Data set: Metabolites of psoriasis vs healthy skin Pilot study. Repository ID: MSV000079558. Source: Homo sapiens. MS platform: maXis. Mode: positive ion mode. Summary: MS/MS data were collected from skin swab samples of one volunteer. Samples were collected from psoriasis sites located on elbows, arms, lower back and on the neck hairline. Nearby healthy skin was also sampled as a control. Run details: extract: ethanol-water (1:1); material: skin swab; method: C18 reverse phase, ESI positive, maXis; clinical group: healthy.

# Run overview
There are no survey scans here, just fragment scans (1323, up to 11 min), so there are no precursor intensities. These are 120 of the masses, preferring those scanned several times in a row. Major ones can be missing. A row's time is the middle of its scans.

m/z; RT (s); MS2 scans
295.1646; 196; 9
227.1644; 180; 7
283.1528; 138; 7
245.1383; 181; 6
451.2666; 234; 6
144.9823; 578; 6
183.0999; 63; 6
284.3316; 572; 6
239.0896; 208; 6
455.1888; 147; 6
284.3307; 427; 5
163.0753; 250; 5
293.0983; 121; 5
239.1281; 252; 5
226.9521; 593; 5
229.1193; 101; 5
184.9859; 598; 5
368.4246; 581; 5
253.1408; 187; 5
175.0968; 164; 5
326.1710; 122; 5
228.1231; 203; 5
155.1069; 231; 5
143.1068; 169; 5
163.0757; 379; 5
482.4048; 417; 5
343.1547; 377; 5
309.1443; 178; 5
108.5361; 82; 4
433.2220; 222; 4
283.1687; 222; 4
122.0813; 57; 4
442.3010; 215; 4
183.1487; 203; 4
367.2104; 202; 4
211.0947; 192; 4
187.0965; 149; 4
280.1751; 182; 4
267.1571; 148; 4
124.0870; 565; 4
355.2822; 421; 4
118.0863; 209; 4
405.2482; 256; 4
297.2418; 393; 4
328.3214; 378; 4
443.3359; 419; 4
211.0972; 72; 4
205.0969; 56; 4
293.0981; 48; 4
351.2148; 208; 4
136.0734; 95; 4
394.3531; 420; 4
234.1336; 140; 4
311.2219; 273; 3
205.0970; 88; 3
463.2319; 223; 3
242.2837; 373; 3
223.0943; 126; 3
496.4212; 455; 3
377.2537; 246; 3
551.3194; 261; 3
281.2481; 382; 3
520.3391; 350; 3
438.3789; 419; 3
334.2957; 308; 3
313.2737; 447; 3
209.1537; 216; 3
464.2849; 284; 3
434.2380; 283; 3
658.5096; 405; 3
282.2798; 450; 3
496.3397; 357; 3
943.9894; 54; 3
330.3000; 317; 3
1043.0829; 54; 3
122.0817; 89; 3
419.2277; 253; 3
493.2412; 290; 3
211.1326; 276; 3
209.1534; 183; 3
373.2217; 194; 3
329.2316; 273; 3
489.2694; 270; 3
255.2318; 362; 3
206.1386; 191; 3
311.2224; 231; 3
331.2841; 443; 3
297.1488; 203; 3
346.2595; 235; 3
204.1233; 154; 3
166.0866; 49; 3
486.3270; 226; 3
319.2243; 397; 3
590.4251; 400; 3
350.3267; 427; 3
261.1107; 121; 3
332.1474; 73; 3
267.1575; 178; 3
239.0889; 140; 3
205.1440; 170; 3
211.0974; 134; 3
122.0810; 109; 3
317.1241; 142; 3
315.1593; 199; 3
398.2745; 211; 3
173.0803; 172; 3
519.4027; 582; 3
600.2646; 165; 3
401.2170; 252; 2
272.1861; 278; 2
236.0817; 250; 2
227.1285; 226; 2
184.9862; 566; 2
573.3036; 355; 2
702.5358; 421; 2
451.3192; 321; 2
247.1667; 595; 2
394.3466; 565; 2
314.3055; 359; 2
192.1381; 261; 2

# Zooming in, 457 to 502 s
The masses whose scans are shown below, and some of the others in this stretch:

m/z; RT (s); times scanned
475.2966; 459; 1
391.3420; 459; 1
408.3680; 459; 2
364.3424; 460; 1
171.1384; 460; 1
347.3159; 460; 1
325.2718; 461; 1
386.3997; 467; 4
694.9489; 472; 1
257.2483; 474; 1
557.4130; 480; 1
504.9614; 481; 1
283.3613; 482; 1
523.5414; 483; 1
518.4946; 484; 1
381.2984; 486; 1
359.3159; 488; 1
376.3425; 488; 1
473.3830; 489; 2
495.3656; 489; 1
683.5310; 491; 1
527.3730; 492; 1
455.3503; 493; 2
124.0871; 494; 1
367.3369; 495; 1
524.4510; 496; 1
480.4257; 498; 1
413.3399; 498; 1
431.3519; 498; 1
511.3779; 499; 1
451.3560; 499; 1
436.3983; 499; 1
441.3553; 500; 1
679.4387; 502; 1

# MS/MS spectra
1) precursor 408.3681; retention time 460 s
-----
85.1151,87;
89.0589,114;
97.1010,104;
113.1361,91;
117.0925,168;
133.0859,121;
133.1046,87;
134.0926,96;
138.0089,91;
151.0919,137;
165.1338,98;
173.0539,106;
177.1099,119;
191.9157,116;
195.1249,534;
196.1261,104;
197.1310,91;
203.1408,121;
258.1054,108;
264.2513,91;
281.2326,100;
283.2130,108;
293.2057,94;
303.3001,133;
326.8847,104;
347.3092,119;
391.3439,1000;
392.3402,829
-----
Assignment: Ion formula probably C22H50NO5+.

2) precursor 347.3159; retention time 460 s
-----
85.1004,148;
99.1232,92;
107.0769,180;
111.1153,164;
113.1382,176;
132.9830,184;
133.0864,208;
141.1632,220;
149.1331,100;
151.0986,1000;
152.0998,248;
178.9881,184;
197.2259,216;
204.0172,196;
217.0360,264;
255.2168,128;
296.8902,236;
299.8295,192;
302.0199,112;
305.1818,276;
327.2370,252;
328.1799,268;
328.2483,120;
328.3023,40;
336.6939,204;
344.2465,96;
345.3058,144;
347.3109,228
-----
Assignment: Ion formula probably C20H43O4+. Another ion of the same compound would help confirm this. Much of the strong signal is not assigned to this ion.

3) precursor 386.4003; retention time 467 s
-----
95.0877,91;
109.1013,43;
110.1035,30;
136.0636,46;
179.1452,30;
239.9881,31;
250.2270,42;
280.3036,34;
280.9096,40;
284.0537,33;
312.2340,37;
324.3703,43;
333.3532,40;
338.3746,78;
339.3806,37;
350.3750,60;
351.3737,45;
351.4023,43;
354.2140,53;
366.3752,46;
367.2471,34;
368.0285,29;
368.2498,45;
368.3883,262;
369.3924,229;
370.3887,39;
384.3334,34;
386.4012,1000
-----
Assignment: Ion formula probably C24H52NO2+.

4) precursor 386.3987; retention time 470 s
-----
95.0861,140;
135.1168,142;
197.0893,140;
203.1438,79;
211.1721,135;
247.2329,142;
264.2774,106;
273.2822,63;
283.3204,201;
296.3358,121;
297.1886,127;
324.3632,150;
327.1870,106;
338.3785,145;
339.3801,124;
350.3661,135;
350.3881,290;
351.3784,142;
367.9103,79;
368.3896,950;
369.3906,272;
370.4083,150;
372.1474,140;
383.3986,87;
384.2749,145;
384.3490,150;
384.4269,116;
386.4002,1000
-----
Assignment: Ion formula probably C24H52NO2+.

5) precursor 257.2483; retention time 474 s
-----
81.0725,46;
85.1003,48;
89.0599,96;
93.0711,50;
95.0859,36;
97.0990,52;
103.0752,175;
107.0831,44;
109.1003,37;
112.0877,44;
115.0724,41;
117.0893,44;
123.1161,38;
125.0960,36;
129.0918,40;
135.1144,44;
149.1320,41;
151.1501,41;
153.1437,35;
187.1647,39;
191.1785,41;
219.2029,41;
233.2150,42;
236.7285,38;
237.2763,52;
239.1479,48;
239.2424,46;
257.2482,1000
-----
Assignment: Ion formula C16H33O2+; adduct and structure open.

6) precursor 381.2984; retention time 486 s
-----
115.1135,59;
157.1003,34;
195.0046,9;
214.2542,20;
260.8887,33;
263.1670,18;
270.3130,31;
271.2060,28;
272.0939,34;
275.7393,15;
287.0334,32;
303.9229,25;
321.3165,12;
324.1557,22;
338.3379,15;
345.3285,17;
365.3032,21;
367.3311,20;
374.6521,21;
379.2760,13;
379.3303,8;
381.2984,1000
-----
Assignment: Ion formula C21H42NaO4+; adduct and structure open. Another ion of the same compound would help confirm this.

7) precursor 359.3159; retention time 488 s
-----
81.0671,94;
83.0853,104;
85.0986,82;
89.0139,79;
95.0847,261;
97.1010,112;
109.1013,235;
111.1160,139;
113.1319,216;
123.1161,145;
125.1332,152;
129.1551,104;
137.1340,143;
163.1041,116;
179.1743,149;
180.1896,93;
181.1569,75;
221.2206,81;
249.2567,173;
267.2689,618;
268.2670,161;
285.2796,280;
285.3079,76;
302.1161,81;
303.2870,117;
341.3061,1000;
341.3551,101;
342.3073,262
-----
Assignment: Ion formula C21H43O4+; adduct and structure open.
Peak assignments:
  83.0853 = C6H11+
  95.0847 = C7H11+
  97.1010 = C7H13+
  109.1013 = C8H13+
  111.1160 = C8H15+
  113.1319 = C8H17+
  123.1161 = C9H15+
  125.1332 = C9H17+
  249.2567 = C18H33+
  267.2689 = C18H35O+ loss of C3H8O3
  285.2796 = C18H37O2+ loss of C3H6O2
  341.3061 = C21H41O3+ loss of H2O

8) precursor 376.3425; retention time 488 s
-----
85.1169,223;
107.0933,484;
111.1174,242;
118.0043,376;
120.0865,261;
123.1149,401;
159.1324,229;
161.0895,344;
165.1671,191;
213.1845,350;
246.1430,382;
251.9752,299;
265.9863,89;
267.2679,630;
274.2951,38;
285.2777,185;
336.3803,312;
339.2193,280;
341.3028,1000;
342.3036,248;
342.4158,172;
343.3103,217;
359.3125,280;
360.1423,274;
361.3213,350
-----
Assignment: Ion formula probably C21H46NO4+. Much of the strong signal is not assigned to this ion.

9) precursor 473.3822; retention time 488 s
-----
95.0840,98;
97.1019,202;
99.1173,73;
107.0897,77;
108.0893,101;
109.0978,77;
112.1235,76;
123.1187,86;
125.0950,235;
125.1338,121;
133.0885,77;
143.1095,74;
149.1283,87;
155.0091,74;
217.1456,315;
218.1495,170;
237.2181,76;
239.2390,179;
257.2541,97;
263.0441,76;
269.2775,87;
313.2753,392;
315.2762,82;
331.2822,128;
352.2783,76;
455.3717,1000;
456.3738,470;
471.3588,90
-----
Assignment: Precursor loses H2O to 455.3717. Low-mass fragments fit 149.1283 C6H17N2O2+, 99.1173 C7H15+.

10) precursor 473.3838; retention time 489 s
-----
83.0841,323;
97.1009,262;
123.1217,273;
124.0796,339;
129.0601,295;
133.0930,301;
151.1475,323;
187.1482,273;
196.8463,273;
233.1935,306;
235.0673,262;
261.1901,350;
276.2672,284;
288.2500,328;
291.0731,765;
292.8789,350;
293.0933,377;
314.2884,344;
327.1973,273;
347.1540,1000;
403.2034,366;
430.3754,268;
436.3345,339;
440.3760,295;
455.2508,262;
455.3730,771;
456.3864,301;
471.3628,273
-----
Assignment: Precursor loses H2O to 455.3730. Low-mass fragments fit 151.1475 C11H19+, 97.1009 C7H13+.

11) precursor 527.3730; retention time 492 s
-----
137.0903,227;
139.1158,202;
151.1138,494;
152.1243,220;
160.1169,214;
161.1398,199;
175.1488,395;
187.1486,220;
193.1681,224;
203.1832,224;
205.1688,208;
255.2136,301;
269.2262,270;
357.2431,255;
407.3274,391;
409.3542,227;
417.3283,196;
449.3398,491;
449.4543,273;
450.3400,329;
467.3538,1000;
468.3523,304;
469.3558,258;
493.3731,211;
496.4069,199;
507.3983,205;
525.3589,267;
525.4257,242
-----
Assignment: Ion formula probably C33H51O5+. Much of the strong signal is not assigned to this ion.

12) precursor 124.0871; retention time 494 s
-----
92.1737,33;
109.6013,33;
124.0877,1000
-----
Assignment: Ion formula probably C6H10N3+. This scan alone may not settle the call.

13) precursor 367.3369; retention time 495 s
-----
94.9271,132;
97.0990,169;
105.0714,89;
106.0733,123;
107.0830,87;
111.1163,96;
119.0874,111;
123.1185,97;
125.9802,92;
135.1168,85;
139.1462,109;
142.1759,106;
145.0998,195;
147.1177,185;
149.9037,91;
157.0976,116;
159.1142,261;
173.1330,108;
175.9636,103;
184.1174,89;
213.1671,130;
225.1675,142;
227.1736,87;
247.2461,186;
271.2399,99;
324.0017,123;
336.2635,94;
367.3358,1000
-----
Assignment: Ion formula probably C27H43+. This scan alone may not settle the call. Much of the strong signal is not assigned to this ion.

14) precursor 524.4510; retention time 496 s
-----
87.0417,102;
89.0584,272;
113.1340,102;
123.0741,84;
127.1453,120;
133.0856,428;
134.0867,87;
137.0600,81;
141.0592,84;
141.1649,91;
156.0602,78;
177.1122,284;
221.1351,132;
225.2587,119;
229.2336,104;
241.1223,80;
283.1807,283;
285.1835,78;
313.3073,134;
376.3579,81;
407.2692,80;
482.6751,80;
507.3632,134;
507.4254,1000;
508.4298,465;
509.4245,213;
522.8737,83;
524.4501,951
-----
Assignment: Ion formula C28H62NO7+; adduct and structure open. This scan alone may not settle the call.

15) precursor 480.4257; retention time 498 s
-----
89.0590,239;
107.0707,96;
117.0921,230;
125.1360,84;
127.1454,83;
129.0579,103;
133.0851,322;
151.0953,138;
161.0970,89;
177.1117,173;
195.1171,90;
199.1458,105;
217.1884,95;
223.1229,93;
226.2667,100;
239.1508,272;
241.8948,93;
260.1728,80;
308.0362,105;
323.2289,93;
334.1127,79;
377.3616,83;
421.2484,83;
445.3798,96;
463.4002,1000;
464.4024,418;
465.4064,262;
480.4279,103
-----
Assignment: Ion C26H58NO6+, likely [M+NH4]+ of C26H54O6; structure open.
Peak assignments:
  107.0707 = C4H11O3+
  161.0970 = C11H13O+
  463.4002 = C26H55O6+ loss of NH3
  480.4279 = C26H58NO6+ precursor
Ranked candidates for C26H54O6 [M+NH4]+:
  2-[2-[2-[2-(2-hexadecoxyethoxy)ethoxy]ethoxy]ethoxy]ethanol, CCCCCCCCCCCCCCCCOCCOCCOCCOCCOCCO, p=0.38
  not listed, p=0.62

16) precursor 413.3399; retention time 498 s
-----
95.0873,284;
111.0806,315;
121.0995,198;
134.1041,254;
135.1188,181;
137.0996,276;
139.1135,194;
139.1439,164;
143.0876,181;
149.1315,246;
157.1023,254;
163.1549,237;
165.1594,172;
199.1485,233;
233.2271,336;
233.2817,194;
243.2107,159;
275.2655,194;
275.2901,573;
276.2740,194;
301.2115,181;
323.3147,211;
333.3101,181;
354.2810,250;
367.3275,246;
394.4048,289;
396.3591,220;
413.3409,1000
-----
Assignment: Ion formula probably C28H45O2+. Another ion of the same compound would help confirm this. Much of the strong signal is not assigned to this ion.

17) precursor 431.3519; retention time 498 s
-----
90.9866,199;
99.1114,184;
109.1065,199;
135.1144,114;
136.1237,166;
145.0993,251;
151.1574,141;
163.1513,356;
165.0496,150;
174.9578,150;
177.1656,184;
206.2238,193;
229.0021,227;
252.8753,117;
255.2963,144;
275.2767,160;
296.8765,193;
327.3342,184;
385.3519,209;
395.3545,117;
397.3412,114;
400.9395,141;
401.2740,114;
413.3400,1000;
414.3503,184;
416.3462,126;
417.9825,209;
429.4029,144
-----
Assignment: Ion formula probably C28H47O3+. Much of the strong signal is not assigned to this ion.

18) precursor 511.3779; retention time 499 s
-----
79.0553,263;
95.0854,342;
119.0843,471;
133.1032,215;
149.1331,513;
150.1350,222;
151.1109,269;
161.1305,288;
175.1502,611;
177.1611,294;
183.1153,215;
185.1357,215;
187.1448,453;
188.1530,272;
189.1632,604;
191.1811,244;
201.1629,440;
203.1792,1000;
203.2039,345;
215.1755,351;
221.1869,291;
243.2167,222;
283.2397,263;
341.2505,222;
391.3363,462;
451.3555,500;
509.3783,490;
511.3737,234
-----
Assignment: Ion formula C33H51O4+; adduct and structure open.

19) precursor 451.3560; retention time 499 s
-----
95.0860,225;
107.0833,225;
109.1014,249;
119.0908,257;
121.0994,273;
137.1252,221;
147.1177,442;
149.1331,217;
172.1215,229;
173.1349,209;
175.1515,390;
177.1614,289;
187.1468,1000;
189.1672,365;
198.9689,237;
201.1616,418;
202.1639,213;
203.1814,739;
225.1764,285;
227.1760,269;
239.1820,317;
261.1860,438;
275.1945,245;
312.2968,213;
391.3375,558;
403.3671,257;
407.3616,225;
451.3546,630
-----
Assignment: Ion formula probably C31H47O2+. This scan alone may not settle the call. Much of the strong signal is not assigned to this ion.

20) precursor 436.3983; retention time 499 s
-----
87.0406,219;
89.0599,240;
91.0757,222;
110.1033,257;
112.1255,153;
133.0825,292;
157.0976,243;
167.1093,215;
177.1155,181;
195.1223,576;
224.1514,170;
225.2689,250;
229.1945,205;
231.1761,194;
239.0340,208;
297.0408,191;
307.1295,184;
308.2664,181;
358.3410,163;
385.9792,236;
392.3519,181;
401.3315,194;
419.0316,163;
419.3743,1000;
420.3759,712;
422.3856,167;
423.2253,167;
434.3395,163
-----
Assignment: Ion formula probably C24H54NO5+. This scan alone may not settle the call. Much of the strong signal is not assigned to this ion.

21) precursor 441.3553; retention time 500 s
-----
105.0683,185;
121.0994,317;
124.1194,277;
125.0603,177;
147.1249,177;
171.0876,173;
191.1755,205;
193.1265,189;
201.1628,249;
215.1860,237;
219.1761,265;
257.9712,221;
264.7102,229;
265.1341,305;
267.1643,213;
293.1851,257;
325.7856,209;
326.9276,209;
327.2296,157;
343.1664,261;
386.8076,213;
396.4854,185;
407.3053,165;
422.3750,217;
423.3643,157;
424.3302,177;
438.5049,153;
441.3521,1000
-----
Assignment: Low-mass fragments fit 171.0876 C6H11N4O2+, 125.0603 C7H9O2+.

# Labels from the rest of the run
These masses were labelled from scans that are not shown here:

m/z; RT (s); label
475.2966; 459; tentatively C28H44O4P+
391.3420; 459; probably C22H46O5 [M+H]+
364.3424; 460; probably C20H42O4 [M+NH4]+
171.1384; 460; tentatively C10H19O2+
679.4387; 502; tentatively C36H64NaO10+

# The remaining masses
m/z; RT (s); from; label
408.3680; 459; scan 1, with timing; probably [M+NH4]+ of the molecule that gives 391.3420 (C22H46O5)
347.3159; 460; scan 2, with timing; probably [M+H]+ of the molecule that gives 364.3424 (C20H42O4)
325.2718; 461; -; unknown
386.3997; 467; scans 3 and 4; tentatively C24H52NO2+
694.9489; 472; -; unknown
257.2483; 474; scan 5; probably C16H33O2+
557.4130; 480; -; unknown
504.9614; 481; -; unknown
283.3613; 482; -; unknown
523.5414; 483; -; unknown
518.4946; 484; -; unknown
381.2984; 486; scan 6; probably C21H42NaO4+
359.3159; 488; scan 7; C21H43O4+
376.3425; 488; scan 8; tentatively C21H46NO4+ (the spectrum may be mixed)
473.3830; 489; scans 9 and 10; unknown
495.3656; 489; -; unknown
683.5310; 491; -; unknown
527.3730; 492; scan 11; tentatively C33H51O5+ (the spectrum may be mixed)
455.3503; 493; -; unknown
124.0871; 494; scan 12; tentatively C6H10N3+
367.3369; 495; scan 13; tentatively C27H43+ (the spectrum may be mixed)
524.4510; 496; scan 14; probably C28H62NO7+
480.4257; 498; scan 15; probably C26H54O6 [M+NH4]+
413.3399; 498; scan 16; tentatively C28H45O2+ (the spectrum may be mixed)
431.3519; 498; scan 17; tentatively C28H47O3+ (the spectrum may be mixed)
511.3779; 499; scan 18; probably C33H51O4+
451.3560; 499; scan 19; tentatively C31H47O2+ (the spectrum may be mixed)
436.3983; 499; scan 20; tentatively C24H54NO5+ (the spectrum may be mixed)
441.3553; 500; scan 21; unknown

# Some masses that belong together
- At 459 s, 2 masses probably come from one molecule, C22H46O5: 391.3420 [M+H]+ and 408.3680 [M+NH4]+.
- At 460 s, 2 masses probably come from one molecule, C20H42O4: 364.3424 [M+NH4]+ and 347.3159 [M+H]+.